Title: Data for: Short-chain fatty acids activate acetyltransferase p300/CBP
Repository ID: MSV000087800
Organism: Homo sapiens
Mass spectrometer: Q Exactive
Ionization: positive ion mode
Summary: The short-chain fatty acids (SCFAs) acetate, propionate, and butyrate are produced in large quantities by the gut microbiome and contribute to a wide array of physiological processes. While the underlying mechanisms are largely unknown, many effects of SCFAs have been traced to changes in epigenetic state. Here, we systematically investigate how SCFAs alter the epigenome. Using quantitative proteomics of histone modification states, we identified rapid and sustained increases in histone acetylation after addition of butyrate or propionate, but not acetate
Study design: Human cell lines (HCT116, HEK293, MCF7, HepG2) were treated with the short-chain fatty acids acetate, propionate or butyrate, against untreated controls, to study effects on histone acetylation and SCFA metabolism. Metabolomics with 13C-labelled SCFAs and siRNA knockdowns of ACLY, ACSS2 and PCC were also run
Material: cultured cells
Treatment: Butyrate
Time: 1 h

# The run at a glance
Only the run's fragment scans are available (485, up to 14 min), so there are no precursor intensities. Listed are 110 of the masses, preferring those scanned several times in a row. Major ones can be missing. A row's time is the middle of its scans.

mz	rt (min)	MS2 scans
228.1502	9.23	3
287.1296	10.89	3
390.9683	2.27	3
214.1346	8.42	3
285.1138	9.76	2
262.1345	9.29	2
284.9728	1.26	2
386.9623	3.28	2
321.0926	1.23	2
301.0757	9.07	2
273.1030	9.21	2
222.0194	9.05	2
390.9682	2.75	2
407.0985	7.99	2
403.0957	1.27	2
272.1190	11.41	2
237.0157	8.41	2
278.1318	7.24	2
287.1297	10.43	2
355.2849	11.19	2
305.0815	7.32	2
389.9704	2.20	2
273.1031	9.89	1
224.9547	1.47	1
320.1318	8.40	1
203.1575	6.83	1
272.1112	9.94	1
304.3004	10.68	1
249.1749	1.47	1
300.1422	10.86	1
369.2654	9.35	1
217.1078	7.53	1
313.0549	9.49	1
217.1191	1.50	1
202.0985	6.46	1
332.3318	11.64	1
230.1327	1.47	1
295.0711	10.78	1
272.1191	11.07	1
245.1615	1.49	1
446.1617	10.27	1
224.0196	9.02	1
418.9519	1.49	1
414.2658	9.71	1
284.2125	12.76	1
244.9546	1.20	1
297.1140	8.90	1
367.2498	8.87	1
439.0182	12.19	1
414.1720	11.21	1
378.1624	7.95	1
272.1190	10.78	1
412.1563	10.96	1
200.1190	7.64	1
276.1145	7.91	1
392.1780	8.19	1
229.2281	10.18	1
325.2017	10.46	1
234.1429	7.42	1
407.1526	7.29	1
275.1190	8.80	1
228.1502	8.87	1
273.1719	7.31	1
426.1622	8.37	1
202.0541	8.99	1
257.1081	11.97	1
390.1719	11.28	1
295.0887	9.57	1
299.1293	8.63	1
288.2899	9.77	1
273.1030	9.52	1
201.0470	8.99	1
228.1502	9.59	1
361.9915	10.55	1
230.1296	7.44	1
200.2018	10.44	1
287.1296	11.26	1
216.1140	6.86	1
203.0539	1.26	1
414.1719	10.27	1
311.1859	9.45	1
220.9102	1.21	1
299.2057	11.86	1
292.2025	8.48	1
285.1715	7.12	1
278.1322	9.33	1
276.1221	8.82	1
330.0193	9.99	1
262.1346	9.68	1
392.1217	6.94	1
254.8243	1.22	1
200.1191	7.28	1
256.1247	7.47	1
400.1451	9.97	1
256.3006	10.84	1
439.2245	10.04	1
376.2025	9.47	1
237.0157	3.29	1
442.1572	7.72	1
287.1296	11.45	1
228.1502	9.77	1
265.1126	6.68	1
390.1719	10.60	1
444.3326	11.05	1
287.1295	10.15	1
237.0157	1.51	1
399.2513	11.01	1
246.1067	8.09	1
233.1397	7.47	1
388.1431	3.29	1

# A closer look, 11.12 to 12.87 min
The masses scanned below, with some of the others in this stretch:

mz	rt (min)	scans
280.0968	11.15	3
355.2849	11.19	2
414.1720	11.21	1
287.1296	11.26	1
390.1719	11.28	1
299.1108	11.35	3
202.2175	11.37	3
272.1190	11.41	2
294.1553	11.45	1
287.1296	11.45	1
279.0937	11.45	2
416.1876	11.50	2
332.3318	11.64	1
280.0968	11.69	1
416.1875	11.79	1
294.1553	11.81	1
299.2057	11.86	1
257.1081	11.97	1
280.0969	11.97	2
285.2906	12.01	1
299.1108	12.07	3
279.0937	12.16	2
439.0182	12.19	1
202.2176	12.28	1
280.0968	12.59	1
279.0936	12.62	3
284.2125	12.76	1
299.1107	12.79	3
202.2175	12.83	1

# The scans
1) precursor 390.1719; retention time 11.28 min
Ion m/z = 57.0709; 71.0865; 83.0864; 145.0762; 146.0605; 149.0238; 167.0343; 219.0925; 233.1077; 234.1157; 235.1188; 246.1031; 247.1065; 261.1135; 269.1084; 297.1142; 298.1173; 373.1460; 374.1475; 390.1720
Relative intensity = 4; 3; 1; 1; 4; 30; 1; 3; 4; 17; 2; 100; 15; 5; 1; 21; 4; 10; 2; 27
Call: Tentative composition C25H20N5+.
Peaks: 234.1157: C16H14N2+•; 246.1031: C16H12N3+ loss of C9H8N2; 297.1142: C19H13N4+ loss of C6H7N; 373.1460: C25H17N4+ loss of NH3; 390.1720: C25H20N5+ (precursor)

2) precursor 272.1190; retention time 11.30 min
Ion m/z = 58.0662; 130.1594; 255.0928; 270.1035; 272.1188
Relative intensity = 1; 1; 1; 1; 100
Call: The ion is C18H14N3+.

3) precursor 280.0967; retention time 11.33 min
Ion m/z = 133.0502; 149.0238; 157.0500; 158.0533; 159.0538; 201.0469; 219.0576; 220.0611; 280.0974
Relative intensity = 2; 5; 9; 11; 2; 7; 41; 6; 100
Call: Tentative composition C18H16OP+. What was isolated is the M+1 isotope of that ion.

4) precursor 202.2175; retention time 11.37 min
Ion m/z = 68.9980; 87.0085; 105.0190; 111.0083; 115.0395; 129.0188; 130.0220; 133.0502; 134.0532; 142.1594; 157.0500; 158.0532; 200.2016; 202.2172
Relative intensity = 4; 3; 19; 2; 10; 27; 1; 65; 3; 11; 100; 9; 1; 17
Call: Tentative composition C12H28NO+. The call may need more than this one scan. Some main peaks are unassigned, so the spectrum may be mixed.

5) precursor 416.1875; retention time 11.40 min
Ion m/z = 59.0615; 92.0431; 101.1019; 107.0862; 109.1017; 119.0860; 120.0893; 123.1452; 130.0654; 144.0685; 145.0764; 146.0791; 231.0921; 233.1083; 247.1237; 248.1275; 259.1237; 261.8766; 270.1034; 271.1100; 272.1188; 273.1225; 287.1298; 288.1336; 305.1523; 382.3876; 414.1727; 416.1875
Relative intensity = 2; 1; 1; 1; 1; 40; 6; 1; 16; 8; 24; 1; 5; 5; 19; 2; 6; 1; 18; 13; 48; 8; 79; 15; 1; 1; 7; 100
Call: Small ions: 145.0764 C9H9N2+, 130.0654 C9H8N+, 119.0860 C9H11+. No formula scored well. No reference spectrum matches.

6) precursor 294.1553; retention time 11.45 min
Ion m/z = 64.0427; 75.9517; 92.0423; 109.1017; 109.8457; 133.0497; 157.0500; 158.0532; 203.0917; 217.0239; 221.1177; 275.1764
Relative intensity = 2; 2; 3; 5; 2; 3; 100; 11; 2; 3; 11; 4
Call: Likely Triethyl citrate, CCOC(=O)CC(O)(CC(=O)OCC)C(=O)OCC (C12H20O7, [M+NH4]+). Likely class: Carboxylic acids and derivatives.
Structure candidates for C12H20O7 [M+NH4]+, most likely first: Triethyl citrate, CCOC(=O)CC(O)(CC(=O)OCC)C(=O)OCC: 89%; other: 11%
Peaks: 109.1017: C8H13+ loss of C4H11NO7

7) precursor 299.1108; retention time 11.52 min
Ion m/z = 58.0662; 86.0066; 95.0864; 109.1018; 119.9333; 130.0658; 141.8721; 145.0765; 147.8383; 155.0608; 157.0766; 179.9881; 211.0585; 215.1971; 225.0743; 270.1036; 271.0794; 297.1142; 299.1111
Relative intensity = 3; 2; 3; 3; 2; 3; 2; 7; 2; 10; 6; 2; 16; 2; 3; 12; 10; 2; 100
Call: Likely Triethyl citrate, CCOC(=O)CC(O)(CC(=O)OCC)C(=O)OCC (C12H20O7, [M+Na]+).

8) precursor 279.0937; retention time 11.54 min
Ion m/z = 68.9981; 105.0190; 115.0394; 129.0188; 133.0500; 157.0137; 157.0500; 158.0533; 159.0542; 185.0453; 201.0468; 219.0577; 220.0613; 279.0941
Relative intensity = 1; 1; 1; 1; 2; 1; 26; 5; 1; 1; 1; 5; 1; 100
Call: Tentative composition C18H16OP+.

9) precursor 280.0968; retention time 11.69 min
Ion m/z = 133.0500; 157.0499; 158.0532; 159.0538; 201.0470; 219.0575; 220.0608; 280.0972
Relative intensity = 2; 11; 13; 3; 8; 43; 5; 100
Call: Tentative composition C18H16OP+. What was isolated is the M+1 isotope of that ion.

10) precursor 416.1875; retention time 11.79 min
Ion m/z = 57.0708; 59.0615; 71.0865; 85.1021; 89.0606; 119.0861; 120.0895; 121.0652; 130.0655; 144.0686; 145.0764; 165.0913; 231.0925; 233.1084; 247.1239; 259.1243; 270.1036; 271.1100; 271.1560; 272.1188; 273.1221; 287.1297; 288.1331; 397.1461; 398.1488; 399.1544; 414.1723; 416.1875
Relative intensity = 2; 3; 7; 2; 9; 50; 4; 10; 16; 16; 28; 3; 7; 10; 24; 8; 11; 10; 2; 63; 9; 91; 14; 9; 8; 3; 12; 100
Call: Small ions: 145.0764 C9H9N2+, 130.0655 C9H8N+, 121.0652 C8H9O+, 119.0861 C9H11+. No formula scored well. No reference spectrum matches.

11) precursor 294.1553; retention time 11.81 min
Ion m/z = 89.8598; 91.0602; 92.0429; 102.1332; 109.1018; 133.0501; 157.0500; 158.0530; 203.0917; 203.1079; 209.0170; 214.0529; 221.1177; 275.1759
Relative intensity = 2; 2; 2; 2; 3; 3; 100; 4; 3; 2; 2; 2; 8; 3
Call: Likely Triethyl citrate, CCOC(=O)CC(O)(CC(=O)OCC)C(=O)OCC (C12H20O7, [M+NH4]+). Likely class: Carboxylic acids and derivatives.
Structure candidates for C12H20O7 [M+NH4]+, most likely first: Triethyl citrate, CCOC(=O)CC(O)(CC(=O)OCC)C(=O)OCC: 88%; other: 12%

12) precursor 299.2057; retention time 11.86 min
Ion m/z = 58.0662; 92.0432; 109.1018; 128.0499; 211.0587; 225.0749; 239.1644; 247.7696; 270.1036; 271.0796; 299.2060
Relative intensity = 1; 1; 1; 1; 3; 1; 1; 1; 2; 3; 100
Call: Small ions: 109.1018 C8H13+. No formula scored well. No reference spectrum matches.

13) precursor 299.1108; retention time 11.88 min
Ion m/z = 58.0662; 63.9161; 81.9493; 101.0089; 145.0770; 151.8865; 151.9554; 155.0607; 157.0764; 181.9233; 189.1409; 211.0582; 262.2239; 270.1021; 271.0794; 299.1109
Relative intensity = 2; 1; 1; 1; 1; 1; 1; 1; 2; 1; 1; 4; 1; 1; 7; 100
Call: Tentatively Triethyl citrate, CCOC(=O)CC(O)(CC(=O)OCC)C(=O)OCC or a related isomer (C12H20O7, [M+Na]+).

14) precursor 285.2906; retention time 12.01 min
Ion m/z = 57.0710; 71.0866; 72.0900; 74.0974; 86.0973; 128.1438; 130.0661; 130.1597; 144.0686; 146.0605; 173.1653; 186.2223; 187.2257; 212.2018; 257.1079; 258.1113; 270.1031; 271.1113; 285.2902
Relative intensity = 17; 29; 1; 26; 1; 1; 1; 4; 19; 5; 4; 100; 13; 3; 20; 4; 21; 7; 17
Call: Tentative composition C17H37N2O+.
Structure candidates for C17H36N2O [M+H]+, most likely first: CCCCCCCCN(CCCC)C(=O)NCCCC (in silico): 14%; other: 86%
Peaks: 57.0710: C4H9+; 71.0866: C5H11+; 74.0974: C4H12N+; 186.2223: C12H28N+ loss of C5H9NO; 285.2902: C17H37N2O+ (precursor)

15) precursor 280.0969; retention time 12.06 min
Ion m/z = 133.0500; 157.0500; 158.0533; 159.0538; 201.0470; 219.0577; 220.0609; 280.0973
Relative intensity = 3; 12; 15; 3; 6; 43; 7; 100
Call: Tentative composition C18H16OP+. What was isolated is the M+1 isotope of that ion.

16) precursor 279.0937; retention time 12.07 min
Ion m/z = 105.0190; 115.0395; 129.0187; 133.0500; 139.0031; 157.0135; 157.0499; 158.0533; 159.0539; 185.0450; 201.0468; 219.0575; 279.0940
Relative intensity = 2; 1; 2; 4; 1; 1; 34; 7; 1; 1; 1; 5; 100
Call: Tentative composition C18H16OP+.

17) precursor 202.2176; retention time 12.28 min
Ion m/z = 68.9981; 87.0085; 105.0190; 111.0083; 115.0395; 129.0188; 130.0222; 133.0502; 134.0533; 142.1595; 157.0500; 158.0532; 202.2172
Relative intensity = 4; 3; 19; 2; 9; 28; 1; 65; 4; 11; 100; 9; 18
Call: Tentative composition C12H28NO+. The call may need more than this one scan. Some main peaks are unassigned, so the spectrum may be mixed.

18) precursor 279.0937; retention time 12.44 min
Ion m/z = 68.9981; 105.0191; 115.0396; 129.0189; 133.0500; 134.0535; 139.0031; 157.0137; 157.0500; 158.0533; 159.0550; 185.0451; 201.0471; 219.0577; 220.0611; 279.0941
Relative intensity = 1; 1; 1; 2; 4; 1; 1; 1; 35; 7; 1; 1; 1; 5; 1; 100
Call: Tentative composition C18H16OP+.

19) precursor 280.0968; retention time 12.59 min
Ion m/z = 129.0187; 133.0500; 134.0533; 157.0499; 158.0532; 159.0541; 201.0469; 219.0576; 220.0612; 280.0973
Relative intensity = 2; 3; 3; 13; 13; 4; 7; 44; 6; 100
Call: Tentative composition C18H16OP+. What was isolated is the M+1 isotope of that ion.

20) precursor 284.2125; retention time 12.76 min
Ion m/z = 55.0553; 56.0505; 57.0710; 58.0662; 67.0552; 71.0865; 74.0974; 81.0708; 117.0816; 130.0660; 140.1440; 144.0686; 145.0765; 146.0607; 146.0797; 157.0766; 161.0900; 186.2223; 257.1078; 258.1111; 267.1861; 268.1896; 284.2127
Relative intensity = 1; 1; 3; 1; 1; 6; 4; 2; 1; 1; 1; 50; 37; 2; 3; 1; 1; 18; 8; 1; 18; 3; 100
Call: Neutral losses: NH3 to 267.1861. Formula candidates: C18H26N3+ 0.87. If right, neutral C18H25N3, [M+H]+. If C18H26N3+: fragment formulas: 267.1861 C18H23N2+, 145.0765 C9H9N2+, 81.0708 C6H9+, 74.0974 C4H12N+, 71.0865 C5H11+, 57.0710 C4H9+. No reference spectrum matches.

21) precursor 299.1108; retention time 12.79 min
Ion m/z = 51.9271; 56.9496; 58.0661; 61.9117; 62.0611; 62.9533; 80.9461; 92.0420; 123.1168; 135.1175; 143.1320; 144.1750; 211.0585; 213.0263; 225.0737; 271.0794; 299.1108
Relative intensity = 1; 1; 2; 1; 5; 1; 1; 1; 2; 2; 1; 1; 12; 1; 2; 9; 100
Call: Likely Triethyl citrate, CCOC(=O)CC(O)(CC(=O)OCC)C(=O)OCC or a close isomer (C12H20O7, [M+Na]+).
Structure candidates for C12H20O7 [M+Na]+, most likely first: Triethyl citrate, CCOC(=O)CC(O)(CC(=O)OCC)C(=O)OCC: 47%; other: 53%
Peaks: 123.1168: C9H15+ loss of C3H5NaO7; 135.1175: C10H15+ loss of C2H5NaO7; 211.0585: C8H12NaO5+ loss of C4H8O2; 225.0737: C9H14NaO5+ loss of C3H6O2; 271.0794: C10H16NaO7+ loss of C2H4; 299.1108: C12H20NaO7+ (precursor)

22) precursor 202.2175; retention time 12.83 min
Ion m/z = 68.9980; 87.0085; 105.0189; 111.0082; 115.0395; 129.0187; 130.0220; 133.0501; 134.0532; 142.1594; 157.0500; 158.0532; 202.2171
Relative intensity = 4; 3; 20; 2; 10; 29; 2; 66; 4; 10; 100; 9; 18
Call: Tentative composition C12H28NO+. The call may need more than this one scan. Some main peaks are unassigned, so the spectrum may be mixed.

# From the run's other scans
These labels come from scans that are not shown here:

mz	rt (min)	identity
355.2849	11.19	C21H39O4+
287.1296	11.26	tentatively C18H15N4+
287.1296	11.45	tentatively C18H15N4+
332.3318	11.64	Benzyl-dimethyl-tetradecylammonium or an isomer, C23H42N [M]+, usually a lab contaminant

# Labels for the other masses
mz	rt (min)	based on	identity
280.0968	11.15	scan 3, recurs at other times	perhaps an isotope peak of C18H16OP+ (perhaps background, or a peak's tail)
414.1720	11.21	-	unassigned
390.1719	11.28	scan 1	tentatively C25H20N5+
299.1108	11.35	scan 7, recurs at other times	likely Triethyl citrate, C12H20O7 [M+Na]+, usually a lab contaminant (perhaps background, or a peak's tail)
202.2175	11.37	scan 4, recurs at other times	tentatively C12H28NO+ (the spectrum may be mixed) (perhaps background, or a peak's tail)
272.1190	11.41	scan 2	probably C18H14N3+
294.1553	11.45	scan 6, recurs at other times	likely Triethyl citrate, C12H20O7 [M+NH4]+, usually a lab contaminant (perhaps background, or a peak's tail)
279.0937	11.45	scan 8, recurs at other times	tentatively C18H16OP+ (perhaps background, or a peak's tail)
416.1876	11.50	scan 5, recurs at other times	unassigned (perhaps background, or a peak's tail)
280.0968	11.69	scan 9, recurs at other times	perhaps an isotope peak of C18H16OP+ (perhaps background, or a peak's tail)
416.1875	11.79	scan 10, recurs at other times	unassigned (perhaps background, or a peak's tail)
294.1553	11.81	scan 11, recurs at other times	likely Triethyl citrate, C12H20O7 [M+NH4]+, usually a lab contaminant (perhaps background, or a peak's tail)
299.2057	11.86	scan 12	unassigned
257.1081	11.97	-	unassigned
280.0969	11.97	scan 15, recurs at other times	perhaps an isotope peak of C18H16OP+ (perhaps background, or a peak's tail)
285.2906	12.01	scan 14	tentatively C17H37N2O+
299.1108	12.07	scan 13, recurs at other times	tentatively Triethyl citrate or an isomer, C12H20O7 [M+Na]+, usually a lab contaminant (perhaps background, or a peak's tail)
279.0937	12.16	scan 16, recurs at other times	tentatively C18H16OP+ (perhaps background, or a peak's tail)
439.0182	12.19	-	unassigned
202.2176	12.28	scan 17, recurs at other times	tentatively C12H28NO+ (the spectrum may be mixed) (perhaps background, or a peak's tail)
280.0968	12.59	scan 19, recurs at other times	perhaps an isotope peak of C18H16OP+ (perhaps background, or a peak's tail)
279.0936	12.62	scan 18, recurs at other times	tentatively C18H16OP+ (perhaps background, or a peak's tail)
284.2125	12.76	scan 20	unassigned
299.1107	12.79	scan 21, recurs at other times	likely Triethyl citrate or an isomer, C12H20O7 [M+Na]+, usually a lab contaminant (perhaps background, or a peak's tail)
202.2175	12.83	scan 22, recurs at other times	tentatively C12H28NO+ (the spectrum may be mixed) (perhaps background, or a peak's tail)